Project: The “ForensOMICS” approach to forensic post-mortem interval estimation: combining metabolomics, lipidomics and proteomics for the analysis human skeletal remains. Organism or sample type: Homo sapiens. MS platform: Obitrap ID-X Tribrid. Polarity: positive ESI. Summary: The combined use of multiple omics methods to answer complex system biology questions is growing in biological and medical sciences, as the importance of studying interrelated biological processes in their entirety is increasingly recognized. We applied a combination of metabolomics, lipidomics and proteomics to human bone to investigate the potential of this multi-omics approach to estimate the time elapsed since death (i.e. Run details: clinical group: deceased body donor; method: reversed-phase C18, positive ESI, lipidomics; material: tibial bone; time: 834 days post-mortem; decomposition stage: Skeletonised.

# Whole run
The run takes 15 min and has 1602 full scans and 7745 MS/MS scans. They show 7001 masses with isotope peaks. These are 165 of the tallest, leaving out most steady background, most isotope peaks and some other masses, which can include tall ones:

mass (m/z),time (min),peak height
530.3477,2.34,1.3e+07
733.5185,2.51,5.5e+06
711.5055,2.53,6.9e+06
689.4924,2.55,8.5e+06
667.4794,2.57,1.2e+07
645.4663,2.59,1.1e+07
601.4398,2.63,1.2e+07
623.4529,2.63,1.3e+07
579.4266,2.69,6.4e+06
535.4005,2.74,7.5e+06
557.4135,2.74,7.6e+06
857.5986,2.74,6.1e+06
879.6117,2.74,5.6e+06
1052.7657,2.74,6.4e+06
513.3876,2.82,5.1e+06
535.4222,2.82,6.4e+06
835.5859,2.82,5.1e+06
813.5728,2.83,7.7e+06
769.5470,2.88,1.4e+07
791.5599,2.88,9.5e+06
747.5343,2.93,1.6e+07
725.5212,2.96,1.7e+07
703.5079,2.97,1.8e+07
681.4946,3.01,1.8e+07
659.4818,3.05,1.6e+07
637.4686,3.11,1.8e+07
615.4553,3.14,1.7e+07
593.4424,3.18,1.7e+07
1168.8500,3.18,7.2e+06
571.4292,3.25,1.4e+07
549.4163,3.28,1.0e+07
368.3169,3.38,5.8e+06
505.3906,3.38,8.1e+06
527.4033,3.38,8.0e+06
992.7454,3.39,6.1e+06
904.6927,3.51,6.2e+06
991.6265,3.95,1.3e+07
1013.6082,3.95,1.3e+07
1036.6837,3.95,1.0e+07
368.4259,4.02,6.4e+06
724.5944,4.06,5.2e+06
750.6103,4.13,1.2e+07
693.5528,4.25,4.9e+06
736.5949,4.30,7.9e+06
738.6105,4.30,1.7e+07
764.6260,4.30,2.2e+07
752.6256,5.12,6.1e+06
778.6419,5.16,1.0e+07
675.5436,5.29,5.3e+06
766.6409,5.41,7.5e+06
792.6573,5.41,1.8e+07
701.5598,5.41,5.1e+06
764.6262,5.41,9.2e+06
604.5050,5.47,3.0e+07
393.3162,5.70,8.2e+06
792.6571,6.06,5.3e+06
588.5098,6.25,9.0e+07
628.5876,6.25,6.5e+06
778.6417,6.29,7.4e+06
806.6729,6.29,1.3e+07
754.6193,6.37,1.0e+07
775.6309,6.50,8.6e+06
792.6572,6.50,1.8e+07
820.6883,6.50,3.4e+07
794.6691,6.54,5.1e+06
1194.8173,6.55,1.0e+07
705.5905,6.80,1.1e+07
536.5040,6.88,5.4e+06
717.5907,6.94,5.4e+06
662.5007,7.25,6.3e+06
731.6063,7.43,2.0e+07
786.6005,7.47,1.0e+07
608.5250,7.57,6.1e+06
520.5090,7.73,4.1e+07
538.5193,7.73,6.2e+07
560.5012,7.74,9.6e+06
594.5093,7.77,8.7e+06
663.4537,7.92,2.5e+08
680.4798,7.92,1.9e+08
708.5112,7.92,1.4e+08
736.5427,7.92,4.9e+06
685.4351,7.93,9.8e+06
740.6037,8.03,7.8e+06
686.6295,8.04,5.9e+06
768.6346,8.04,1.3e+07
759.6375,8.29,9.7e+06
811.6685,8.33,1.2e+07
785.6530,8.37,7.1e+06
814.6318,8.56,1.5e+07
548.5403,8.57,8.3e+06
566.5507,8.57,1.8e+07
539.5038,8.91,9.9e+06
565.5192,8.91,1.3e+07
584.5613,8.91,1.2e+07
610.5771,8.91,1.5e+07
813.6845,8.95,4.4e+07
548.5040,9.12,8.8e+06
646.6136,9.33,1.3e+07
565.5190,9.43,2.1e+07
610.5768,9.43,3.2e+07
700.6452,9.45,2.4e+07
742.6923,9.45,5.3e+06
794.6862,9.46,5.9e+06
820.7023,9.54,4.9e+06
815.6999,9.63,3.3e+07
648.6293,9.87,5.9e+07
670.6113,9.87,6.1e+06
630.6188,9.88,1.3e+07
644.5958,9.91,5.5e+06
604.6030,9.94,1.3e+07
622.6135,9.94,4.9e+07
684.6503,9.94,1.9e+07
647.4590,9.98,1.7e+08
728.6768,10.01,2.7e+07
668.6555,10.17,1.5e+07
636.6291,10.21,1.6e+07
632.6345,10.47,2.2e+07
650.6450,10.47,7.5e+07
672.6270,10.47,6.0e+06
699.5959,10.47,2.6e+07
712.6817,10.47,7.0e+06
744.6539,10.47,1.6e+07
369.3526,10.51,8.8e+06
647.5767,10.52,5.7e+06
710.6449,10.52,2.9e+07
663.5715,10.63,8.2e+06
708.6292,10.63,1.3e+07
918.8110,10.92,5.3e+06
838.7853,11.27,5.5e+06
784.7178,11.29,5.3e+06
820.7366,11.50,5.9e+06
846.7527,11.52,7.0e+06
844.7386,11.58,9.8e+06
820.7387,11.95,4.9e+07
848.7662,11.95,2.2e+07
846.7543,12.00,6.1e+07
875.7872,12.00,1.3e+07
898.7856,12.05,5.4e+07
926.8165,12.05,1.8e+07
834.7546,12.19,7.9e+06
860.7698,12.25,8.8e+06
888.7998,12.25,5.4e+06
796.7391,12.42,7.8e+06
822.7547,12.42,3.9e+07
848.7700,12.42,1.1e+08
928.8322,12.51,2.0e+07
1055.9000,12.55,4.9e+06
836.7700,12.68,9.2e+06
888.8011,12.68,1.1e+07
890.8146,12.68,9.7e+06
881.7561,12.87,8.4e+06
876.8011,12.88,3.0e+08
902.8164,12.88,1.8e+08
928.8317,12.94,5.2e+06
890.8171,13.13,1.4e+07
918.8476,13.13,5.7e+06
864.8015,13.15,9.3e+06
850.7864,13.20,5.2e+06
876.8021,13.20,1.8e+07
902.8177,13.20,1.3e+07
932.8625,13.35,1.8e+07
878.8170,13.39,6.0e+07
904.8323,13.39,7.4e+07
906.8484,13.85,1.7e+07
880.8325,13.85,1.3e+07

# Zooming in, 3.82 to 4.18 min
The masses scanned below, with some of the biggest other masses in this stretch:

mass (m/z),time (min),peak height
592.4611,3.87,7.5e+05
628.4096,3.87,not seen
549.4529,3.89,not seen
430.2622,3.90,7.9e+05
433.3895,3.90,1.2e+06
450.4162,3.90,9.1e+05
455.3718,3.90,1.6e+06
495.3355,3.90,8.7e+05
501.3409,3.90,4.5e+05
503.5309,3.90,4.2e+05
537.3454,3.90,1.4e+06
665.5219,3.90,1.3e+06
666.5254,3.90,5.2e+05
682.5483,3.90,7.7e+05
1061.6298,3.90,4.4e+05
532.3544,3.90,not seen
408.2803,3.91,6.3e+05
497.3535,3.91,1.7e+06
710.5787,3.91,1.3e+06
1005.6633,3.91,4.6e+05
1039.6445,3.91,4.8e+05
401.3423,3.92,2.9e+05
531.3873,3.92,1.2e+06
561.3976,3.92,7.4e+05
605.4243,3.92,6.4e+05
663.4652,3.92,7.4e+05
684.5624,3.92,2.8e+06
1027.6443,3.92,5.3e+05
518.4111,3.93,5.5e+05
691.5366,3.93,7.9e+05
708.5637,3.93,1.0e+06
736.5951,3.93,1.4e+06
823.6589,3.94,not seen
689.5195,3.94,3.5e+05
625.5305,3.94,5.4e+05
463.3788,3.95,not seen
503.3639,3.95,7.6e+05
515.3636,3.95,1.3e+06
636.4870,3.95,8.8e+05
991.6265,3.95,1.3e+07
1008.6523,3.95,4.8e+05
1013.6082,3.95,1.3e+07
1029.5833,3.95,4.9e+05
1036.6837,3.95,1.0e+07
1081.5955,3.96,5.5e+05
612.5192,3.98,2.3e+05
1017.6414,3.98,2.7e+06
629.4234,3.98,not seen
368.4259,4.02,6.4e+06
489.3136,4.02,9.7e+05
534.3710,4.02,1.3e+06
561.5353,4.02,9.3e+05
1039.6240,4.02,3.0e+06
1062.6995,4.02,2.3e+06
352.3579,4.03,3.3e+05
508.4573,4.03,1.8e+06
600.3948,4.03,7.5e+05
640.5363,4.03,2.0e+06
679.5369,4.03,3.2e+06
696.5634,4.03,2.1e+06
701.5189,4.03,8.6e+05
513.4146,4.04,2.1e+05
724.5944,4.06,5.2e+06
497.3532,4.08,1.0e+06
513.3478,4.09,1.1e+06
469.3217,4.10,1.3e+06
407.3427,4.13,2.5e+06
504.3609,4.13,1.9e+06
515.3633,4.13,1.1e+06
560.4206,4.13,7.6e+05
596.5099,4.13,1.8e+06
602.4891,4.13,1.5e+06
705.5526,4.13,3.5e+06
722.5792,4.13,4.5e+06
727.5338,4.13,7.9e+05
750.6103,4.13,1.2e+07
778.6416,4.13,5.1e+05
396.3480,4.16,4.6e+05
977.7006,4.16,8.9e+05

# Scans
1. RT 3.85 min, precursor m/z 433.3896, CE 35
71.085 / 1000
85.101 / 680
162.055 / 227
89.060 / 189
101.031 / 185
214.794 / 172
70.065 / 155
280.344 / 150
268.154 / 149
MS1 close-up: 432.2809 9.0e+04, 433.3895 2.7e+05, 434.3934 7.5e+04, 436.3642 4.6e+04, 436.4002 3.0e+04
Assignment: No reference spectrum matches. No formula scored well. By mass alone: 89.060 C4H9O2+, 85.101 C6H13+, 71.085 C5H11+, 70.065 C4H8N+.

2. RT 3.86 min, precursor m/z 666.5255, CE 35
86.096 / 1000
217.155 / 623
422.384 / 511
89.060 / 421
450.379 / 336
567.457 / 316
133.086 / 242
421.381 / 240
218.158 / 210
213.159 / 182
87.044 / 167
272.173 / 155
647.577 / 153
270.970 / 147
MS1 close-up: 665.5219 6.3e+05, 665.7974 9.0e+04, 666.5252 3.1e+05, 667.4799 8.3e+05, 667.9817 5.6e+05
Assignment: Best ion formula, uncertain: C37H69N4O6+. What was isolated is the M+1 isotope of that ion. (p = 0.88)

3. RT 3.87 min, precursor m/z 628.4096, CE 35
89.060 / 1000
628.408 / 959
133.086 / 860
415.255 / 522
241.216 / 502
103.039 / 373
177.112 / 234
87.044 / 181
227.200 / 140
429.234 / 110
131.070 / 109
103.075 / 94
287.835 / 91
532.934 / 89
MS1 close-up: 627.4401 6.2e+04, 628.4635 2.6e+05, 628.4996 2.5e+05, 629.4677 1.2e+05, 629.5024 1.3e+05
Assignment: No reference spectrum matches. No formula scored well. By mass alone: 131.070 C6H11O3+, 103.075 C5H11O2+, 103.039 C4H7O3+, 89.060 C4H9O2+, 87.044 C4H7O2+.

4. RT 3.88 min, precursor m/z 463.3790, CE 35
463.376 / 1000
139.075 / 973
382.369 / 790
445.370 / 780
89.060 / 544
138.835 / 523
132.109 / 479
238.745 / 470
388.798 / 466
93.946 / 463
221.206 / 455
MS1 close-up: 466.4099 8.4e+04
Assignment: Best ion formula, uncertain: C29H51O4+. A better scan would help confirm this.

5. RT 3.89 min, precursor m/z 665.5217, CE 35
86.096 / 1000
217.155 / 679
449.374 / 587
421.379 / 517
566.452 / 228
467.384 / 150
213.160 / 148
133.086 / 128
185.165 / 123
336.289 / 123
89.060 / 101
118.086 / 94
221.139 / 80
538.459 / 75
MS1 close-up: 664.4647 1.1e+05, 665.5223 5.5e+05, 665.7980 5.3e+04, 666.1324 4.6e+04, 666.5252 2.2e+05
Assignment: Best ion formula, uncertain: C37H69N4O6+. (p = 0.90).
Peaks: 566.452: C32H60N3O5+ (loss of C5H9NO); 467.384: C27H51N2O4+; 449.374: C27H49N2O3+; 421.379: C26H49N2O2+; 336.289: C21H38NO2+; 217.155: C10H21N2O3+; 213.160: C11H21N2O2+; 185.165: C10H21N2O+; 118.086: C5H12NO2+; 86.096: C5H12N+

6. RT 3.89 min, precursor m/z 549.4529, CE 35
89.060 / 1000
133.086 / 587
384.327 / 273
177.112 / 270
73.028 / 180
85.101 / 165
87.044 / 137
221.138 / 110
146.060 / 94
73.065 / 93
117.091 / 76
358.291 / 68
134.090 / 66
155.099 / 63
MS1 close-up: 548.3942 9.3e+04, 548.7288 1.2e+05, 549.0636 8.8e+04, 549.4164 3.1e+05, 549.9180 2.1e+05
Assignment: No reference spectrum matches. No formula scored well. By mass alone: 117.091 C6H13O2+, 89.060 C4H9O2+, 87.044 C4H7O2+, 85.101 C6H13+, 73.065 C4H9O+, 73.028 C3H5O2+.

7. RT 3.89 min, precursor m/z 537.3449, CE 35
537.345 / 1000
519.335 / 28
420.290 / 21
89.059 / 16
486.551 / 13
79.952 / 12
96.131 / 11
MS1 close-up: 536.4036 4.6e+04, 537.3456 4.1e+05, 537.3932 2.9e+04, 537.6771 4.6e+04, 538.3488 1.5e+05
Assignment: Best ion formula, uncertain: C34H46N2NaO2+. This ion alone may not settle the call. (p = 0.73).
Peaks: 537.345: precursor; 519.335: C34H44N2NaO+ (loss of H2O); 420.290: C28H38NO2+

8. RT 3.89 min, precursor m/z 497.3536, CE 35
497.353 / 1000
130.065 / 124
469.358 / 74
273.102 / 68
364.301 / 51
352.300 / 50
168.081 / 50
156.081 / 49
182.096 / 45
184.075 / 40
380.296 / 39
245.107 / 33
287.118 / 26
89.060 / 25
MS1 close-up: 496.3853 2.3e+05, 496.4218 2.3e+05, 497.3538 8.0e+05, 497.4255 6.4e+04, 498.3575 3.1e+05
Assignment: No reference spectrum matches. No formula scored well. Mass differences fit CO to 469.358. By mass alone: 156.081 C11H10N+, 130.065 C9H8N+, 89.060 C4H9O2+.

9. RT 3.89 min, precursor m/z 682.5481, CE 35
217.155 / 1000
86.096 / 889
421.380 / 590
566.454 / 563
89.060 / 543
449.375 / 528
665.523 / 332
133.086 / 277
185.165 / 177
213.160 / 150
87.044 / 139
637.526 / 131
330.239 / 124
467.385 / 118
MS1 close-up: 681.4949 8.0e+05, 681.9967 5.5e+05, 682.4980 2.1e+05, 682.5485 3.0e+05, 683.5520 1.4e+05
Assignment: Ion C37H72N5O6+, likely [M+NH4]+ of C37H68N4O6; structure open. (p = 0.78) The spectrum may be mixed.
Peaks: 665.523: C37H69N4O6+ (loss of NH3); 637.526: C36H69N4O5+ (loss of CH3NO); 467.385: C27H51N2O4+; 449.375: C27H49N2O3+; 330.239: C16H32N3O4+; 217.155: C10H21N2O3+; 213.160: C11H21N2O2+; 185.165: C10H21N2O+; 87.044: C4H7O2+; 86.096: C5H12N+

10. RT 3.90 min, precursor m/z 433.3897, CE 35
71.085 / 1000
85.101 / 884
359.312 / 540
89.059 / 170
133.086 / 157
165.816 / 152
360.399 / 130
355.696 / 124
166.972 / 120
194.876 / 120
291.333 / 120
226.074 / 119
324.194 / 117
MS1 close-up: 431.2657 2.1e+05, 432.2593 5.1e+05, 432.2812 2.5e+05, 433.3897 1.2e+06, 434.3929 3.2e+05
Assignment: Best ion formula, uncertain: C25H53O5+. A better scan would help confirm this. (p = 0.72).
Peaks: 85.101: C6H13+; 71.085: C5H11+
Chance of each structure for C25H52O5 [M+H]+: 2-[2-[2-(2-heptadecoxyethoxy)ethoxy]ethoxy]ethanol, CCCCCCCCCCCCCCCCCOCCOCCOCCOCCO (0.11); 1-[2-[2-[2-(2-pentoxyethoxy)ethoxy]ethoxy]ethoxy]dodecane, CCCCCCCCCCCCOCCOCCOCCOCCOCCCCC (0.04); none of these (0.85)

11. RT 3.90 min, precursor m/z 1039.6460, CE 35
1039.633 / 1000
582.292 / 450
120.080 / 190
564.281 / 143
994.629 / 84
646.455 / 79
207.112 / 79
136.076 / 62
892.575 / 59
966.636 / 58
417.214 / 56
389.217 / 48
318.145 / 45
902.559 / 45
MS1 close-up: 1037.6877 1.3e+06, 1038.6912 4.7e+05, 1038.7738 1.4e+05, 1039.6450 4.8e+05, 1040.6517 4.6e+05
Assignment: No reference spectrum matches. No formula scored well. By mass alone: 136.076 C8H10NO+, 120.080 C8H10N+.

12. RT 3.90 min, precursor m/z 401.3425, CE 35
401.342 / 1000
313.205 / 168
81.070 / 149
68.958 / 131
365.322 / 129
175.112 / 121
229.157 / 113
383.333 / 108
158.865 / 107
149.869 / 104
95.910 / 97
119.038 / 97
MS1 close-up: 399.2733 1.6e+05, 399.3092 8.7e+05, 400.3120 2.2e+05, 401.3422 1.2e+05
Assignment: Ion formula C27H45O2+; adduct and structure open. A better scan would help confirm this.

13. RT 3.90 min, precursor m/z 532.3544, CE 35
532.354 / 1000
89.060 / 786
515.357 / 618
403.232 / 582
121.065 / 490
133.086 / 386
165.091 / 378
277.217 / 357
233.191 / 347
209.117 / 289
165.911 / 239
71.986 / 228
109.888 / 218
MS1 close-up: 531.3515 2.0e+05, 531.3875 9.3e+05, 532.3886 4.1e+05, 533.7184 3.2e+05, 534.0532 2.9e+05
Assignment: Best ion formula, uncertain: C29H52NNaO4P+. This ion alone may not settle the call.

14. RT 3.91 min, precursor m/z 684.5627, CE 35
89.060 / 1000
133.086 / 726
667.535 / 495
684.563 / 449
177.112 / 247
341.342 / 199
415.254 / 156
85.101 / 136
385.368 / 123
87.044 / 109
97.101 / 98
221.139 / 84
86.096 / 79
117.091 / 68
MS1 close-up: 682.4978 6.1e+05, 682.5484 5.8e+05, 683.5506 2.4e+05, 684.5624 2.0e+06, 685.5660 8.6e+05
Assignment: Ion formula C36H78NO10+; adduct and structure open. (p = 0.99).
Peaks: 684.563: precursor; 667.535: C36H75O10+ (loss of NH3); 415.254: C18H39O10+; 341.342: C22H45O2+; 117.091: C6H13O2+; 97.101: C7H13+; 87.044: C4H7O2+; 85.101: C6H13+

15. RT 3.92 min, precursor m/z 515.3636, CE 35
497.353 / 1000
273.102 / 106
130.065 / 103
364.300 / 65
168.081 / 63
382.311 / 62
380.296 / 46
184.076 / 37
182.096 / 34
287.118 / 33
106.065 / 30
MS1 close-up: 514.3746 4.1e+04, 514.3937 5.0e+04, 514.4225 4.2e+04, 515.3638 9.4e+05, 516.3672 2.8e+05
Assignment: Ion formula C34H47N2O2+; adduct and structure open. (p = 0.93).
Peaks: 497.353: C34H45N2O+ (loss of H2O); 382.311: C26H40NO+; 380.296: C26H38NO+; 364.300: C26H38N+; 273.102: C18H13N2O+; 168.081: C12H10N+; 130.065: C9H8N+

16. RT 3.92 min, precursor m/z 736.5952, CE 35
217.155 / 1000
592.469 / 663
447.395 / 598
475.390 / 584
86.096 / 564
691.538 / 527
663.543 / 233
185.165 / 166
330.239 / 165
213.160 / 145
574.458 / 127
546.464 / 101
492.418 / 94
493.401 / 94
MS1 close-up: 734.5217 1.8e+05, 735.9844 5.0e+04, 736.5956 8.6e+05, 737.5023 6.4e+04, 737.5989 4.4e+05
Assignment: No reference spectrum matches. No formula scored well. Mass differences fit C2H7N to 691.538. By mass alone: 86.096 C5H12N+.

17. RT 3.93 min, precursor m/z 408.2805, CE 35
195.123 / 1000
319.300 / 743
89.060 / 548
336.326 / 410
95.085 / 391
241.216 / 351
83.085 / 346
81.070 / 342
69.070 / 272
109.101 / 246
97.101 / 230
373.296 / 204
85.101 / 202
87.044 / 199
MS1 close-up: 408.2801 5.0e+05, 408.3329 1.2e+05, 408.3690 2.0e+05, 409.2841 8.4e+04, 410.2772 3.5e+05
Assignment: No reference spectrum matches. No formula scored well. By mass alone: 109.101 C8H13+, 97.101 C7H13+, 95.085 C7H11+, 89.060 C4H9O2+, 87.044 C4H7O2+, 85.101 C6H13+, 83.085 C6H11+, 81.070 C6H9+, 69.070 C5H9+.

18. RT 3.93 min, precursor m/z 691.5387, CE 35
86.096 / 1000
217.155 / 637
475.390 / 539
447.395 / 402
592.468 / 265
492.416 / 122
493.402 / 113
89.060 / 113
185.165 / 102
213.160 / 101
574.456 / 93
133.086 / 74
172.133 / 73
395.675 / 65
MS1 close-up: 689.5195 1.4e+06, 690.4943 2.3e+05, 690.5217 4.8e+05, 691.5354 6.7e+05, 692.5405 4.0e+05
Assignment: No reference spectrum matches. Candidate ion formulas, none certain: C37H76N2O7P+, score 0.71. If right, neutral C37H75N2O7P, [M+H]+. Assuming C37H76N2O7P+: assigned ions: 592.468 C32H67NO6P+, 574.456 C32H65NO5P+, 493.402 C27H58O5P+, 492.416 C27H59NO4P+, 475.390 C27H56O4P+, 447.395 C26H56O3P+, 217.155 C10H21N2O3+, 213.160 C11H21N2O2+, 185.165 C10H21N2O+, 172.133 C9H18NO2+, 86.096 C5H12N+.

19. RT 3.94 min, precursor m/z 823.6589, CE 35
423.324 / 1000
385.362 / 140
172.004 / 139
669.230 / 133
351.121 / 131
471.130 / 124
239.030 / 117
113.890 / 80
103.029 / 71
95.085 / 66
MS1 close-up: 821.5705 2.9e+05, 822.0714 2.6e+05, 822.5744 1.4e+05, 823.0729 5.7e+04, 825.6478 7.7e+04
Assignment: Best ion formula, uncertain: C54H88NaO4+. A better scan would help confirm this. (p = 0.80).
Peaks: 239.030: C12H8NaO4+; 95.085: C7H11+

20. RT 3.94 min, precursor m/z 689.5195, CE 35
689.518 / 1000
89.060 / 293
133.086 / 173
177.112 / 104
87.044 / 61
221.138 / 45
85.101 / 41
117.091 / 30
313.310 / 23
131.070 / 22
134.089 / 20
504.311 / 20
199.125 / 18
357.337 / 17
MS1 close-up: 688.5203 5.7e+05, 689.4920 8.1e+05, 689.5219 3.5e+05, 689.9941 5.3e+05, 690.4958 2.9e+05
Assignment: Tentatively CCCCCCCCCCCCCCCCCCOCCOCCOCCOCCOCCOCCOCCOCCOCCO or a related isomer (C36H74O10, [M+Na]+). This ion alone may not settle the call. (p = 0.51) The spectrum may be mixed.
Peaks: 689.518: precursor; 313.310: C20H41O2+; 131.070: C6H11O3+; 117.091: C6H13O2+; 87.044: C4H7O2+; 85.101: C6H13+

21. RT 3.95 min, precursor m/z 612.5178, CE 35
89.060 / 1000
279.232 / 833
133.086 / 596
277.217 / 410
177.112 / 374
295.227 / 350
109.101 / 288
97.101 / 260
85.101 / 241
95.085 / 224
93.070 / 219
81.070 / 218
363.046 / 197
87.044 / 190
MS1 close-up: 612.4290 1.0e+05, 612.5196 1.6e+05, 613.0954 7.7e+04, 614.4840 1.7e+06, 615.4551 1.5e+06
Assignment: Ion C36H70NO6+, likely [M+NH4]+ of C36H66O6; structure open. A better scan would help confirm this. (p = 0.79) The spectrum may be mixed.
Peaks: 295.227: C18H31O3+; 279.232: C18H31O2+; 277.217: C18H29O2+; 109.101: C8H13+; 97.101: C7H13+; 95.085: C7H11+; 93.070: C7H9+; 87.044: C4H7O2+; 85.101: C6H13+; 81.070: C6H9+

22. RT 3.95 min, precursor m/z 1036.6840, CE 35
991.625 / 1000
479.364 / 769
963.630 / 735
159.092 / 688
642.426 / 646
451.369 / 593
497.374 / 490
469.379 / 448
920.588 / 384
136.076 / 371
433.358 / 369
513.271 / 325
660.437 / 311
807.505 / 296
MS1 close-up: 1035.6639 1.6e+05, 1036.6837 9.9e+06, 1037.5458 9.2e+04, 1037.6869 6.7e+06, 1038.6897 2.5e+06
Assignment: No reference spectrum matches. No formula scored well. Mass differences fit C2H7N to 991.625. By mass alone: 159.092 C10H11N2+, 136.076 C8H10NO+.

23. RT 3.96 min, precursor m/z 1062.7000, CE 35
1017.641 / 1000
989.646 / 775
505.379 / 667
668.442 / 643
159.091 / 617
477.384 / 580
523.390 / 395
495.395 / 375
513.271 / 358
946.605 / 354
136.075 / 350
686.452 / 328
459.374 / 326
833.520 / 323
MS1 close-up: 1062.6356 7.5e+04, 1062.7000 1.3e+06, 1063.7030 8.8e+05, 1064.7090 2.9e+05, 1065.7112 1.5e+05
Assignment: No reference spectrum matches. No formula scored well. Mass differences fit C2H7N to 1017.641. By mass alone: 159.091 C10H11N2+, 136.075 C8H10NO+.

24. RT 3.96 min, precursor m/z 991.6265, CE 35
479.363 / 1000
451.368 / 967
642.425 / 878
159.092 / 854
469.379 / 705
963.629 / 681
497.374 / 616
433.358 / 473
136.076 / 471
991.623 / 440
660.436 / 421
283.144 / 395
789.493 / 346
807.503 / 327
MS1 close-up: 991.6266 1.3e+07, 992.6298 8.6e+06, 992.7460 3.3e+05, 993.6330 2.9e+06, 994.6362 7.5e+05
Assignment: Best ion formula, uncertain: C58H83N6O8+. (p = 0.50).
Peaks: 991.623: precursor; 963.629: C57H83N6O7+ (loss of CO); 660.436: C40H58N3O5+; 642.425: C40H56N3O4+; 497.374: C31H49N2O3+; 479.363: C31H47N2O2+; 469.379: C30H49N2O2+; 451.368: C30H47N2O+; 433.358: C30H45N2+; 283.144: C17H19N2O2+; 159.092: C10H11N2+; 136.076: C8H10NO+

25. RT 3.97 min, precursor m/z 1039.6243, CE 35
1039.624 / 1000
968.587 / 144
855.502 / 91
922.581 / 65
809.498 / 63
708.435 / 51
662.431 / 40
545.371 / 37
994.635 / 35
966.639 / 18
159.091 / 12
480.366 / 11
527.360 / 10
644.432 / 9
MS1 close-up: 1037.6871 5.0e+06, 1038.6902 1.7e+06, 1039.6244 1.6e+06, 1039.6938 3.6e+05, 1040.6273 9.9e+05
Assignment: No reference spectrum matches. No formula scored well. By mass alone: 159.091 C10H11N2+.

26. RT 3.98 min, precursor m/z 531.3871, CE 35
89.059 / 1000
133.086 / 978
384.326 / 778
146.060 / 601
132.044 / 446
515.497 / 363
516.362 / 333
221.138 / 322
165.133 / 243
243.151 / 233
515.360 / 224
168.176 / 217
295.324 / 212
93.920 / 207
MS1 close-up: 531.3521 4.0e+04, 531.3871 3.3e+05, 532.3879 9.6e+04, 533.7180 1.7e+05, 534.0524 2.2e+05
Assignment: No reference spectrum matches. No formula scored well. By mass alone: 89.059 C4H9O2+.

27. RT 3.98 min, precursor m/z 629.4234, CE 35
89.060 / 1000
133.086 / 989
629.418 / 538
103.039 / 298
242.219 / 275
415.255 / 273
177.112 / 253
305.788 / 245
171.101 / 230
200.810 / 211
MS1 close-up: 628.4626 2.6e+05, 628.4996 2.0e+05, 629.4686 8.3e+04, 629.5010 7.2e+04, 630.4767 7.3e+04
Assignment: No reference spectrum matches. No formula scored well. By mass alone: 171.101 C9H15O3+, 103.039 C4H7O3+, 89.060 C4H9O2+.

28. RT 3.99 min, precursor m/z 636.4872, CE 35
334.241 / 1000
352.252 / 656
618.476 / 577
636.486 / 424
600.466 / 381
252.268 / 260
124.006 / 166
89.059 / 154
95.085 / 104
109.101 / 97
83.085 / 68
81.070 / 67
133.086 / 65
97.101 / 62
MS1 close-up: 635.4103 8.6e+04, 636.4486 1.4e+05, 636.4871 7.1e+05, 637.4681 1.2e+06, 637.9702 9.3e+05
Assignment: Best ion formula, uncertain: C34H70NO7S+. This ion alone may not settle the call. (p = 0.70).
Peaks: 636.486: precursor; 618.476: C34H68NO6S+ (loss of H2O); 600.466: C34H66NO5S+ (loss of 2 H2O); 352.252: C17H38NO4S+; 334.241: C17H36NO3S+; 252.268: C17H34N+; 124.006: C2H6NO3S+; 109.101: C8H13+; 97.101: C7H13+; 95.085: C7H11+; 83.085: C6H11+; 81.070: C6H9+

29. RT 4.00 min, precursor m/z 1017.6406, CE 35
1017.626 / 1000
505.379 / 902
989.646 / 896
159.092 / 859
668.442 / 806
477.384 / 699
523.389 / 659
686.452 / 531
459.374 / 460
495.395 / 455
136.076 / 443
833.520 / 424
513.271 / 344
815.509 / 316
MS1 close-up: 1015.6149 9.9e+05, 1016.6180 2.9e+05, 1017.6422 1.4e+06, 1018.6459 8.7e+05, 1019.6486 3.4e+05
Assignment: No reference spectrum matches. No formula scored well. Mass differences fit CO to 989.646. By mass alone: 159.092 C10H11N2+, 136.076 C8H10NO+.

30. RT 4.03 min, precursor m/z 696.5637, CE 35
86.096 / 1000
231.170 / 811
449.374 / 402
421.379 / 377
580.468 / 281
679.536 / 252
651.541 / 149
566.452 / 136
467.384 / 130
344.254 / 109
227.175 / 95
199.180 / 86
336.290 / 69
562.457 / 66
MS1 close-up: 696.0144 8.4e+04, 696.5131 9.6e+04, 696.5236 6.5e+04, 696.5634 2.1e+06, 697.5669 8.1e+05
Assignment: Ion C38H74N5O6+, likely [M+NH4]+ of C38H70N4O6; structure open. (p = 0.90).
Peaks: 679.536: C38H71N4O6+ (loss of NH3); 651.541: C37H71N4O5+ (loss of CH3NO); 580.468: C33H62N3O5+; 566.452: C32H60N3O5+; 562.457: C33H60N3O4+; 467.384: C27H51N2O4+; 449.374: C27H49N2O3+; 421.379: C26H49N2O2+; 344.254: C17H34N3O4+; 336.290: C21H38NO2+; 231.170: C11H23N2O3+; 227.175: C12H23N2O2+; 199.180: C11H23N2O+; 86.096: C5H12N+

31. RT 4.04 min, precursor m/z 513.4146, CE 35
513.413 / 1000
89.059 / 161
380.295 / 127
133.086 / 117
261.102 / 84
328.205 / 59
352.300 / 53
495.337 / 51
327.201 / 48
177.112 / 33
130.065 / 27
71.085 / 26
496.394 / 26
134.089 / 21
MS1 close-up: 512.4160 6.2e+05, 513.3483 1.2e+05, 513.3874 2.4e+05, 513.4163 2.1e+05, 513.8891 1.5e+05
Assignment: Best ion formula, uncertain: C28H58NaO6+. This ion alone may not settle the call. The spectrum may be mixed.

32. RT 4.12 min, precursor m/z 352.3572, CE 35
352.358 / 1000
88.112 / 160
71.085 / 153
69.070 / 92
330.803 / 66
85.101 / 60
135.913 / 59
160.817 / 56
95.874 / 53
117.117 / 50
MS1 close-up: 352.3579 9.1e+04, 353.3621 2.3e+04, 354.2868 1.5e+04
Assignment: Ion formula C23H46NO+; adduct and structure open. (p = 0.95).
Peaks: 352.358: precursor; 88.112: C5H14N+; 85.101: C6H13+; 71.085: C5H11+; 69.070: C5H9+
Chance of each structure for C23H45NO [M+H]+: amylamine-C18:1, CCCCCCCCC=CCCCCCCCC(=O)NCCCCC (0.13); none of these (0.87)

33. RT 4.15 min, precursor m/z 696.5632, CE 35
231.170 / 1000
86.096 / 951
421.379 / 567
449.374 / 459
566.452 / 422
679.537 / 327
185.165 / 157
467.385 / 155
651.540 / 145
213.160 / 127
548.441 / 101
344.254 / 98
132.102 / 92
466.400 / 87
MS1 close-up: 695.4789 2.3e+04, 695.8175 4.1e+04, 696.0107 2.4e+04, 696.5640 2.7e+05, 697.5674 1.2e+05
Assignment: Ion C38H74N5O6+, likely [M+NH4]+ of C38H70N4O6; structure open. (p = 0.91).
Peaks: 679.537: C38H71N4O6+ (loss of NH3); 651.540: C37H71N4O5+ (loss of CH3NO); 566.452: C32H60N3O5+; 548.441: C32H58N3O4+; 467.385: C27H51N2O4+; 466.400: C27H52N3O3+; 449.374: C27H49N2O3+; 421.379: C26H49N2O2+; 344.254: C17H34N3O4+; 231.170: C11H23N2O3+; 213.160: C11H21N2O2+; 185.165: C10H21N2O+; 132.102: C6H14NO2+; 86.096: C5H12N+

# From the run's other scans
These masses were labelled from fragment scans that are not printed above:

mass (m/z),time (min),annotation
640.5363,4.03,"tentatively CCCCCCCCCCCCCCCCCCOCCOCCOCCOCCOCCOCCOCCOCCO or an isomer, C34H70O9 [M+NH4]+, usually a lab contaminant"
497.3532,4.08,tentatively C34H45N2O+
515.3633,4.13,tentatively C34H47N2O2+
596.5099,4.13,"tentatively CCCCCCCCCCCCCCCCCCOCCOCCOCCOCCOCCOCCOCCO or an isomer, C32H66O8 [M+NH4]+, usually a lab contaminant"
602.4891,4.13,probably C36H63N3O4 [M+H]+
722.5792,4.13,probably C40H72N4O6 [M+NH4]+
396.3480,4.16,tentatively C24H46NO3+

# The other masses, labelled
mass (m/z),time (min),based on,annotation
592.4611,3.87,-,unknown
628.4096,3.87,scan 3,unknown
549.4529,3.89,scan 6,unknown
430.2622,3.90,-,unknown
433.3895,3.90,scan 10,"tentatively C25H53O5+, which with 455.3718 and 450.4162 fits [M+H]+ of C25H52O5"
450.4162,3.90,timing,probably [M+NH4]+ of the molecule that gives 433.3895 (tentatively C25H52O5)
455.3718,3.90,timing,probably [M+Na]+ of the molecule that gives 433.3895 (tentatively C25H52O5)
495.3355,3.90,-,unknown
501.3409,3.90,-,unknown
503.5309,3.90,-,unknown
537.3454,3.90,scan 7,tentatively C34H46N2NaO2+
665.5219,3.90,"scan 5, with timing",probably [M+H]+ of the molecule that gives 682.5483 (C37H68N4O6)
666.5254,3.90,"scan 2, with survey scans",probably an isotope peak of 665.5219
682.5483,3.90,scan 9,probably C37H68N4O6 [M+NH4]+ (the spectrum may be mixed)
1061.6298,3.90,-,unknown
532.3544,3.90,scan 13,"tentatively C29H52NNaO4P+ (not in the survey scan, so doubtful)"
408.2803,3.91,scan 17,unknown
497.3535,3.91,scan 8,unknown
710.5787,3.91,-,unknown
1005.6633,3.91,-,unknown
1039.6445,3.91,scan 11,unknown
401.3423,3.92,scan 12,probably C27H45O2+
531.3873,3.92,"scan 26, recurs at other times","unknown (perhaps background, or a peak's tail)"
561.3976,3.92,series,"likely a PEG-type polymer or detergent, one of a series with steps of C2H4O"
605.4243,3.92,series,"likely a PEG-type polymer or detergent, one of a series with steps of C2H4O"
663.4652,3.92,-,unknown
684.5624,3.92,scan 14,"C36H78NO10+, in a PEG-type series, so probably a contaminant"
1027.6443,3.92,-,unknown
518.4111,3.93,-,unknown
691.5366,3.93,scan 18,unknown
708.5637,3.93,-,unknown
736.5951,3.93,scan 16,unknown
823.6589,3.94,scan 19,"tentatively C54H88NaO4+ (not in the survey scan, so doubtful)"
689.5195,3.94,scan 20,"tentatively CCCCCCCCCCCCCCCCCCOCCOCCOCCOCCOCCOCCOCCOCCOCCO or an isomer, C36H74O10 [M+Na]+ (the spectrum may be mixed), usually a lab contaminant"
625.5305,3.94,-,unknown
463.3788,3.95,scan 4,"tentatively C29H51O4+ (not in the survey scan, so doubtful)"
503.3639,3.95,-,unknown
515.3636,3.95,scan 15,C34H47N2O2+
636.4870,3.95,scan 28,tentatively C34H70NO7S+
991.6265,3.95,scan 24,"tentatively C58H83N6O8+, which with 1013.6082, 1008.6523 and 1029.5833 fits [M+H]+ of C58H82N6O8"
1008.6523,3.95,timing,probably [M+NH4]+ of the molecule that gives 991.6265 (tentatively C58H82N6O8)
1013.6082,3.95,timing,probably [M+Na]+ of the molecule that gives 991.6265 (tentatively C58H82N6O8)
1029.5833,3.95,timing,probably [M+K]+ of the molecule that gives 991.6265 (tentatively C58H82N6O8)
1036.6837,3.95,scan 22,unknown
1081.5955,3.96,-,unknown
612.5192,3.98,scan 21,probably C36H66O6 [M+NH4]+ (the spectrum may be mixed)
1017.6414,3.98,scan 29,unknown
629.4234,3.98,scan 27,unknown
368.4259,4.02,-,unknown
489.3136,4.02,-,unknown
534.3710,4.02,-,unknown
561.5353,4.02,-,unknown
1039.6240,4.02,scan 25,unknown
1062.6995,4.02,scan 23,unknown
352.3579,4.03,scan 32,C23H46NO+
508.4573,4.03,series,"likely a PEG-type polymer or detergent, one of a series with steps of C2H4O"
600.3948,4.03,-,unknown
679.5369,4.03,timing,probably [M+H]+ of the molecule that gives 696.5634 (C38H70N4O6)
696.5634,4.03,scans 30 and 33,probably C38H70N4O6 [M+NH4]+
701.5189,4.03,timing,probably [M+Na]+ of the molecule that gives 696.5634 (C38H70N4O6)
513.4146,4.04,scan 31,tentatively C28H58NaO6+ (the spectrum may be mixed)
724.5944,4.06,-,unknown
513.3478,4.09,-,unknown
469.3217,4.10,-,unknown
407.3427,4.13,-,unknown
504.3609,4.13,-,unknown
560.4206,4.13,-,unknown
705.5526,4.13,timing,probably [M+H]+ of the molecule that gives 722.5792 (C40H72N4O6)
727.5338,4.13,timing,probably [M+Na]+ of the molecule that gives 722.5792 (C40H72N4O6)
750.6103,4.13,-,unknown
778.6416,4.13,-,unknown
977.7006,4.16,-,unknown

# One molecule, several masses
- At 3.90 min, 2 masses probably come from one molecule, C37H68N4O6: 682.5483 [M+NH4]+ and 665.5219 [M+H]+.
- At 3.90 min, 3 masses probably come from one molecule, C25H52O5: 433.3895 [M+H]+, 455.3718 [M+Na]+ and 450.4162 [M+NH4]+.
- At 3.95 min, 4 masses probably come from one molecule, C58H82N6O8: 991.6265 [M+H]+, 1013.6082 [M+Na]+, 1008.6523 [M+NH4]+ and 1029.5833 [M+K]+.
- At 4.03 min, 3 masses probably come from one molecule, C38H70N4O6: 696.5634 [M+NH4]+, 679.5369 [M+H]+ and 701.5189 [M+Na]+.
- At 4.13 min, 3 masses probably come from one molecule, C40H72N4O6: 722.5792 [M+NH4]+, 705.5526 [M+H]+ and 727.5338 [M+Na]+.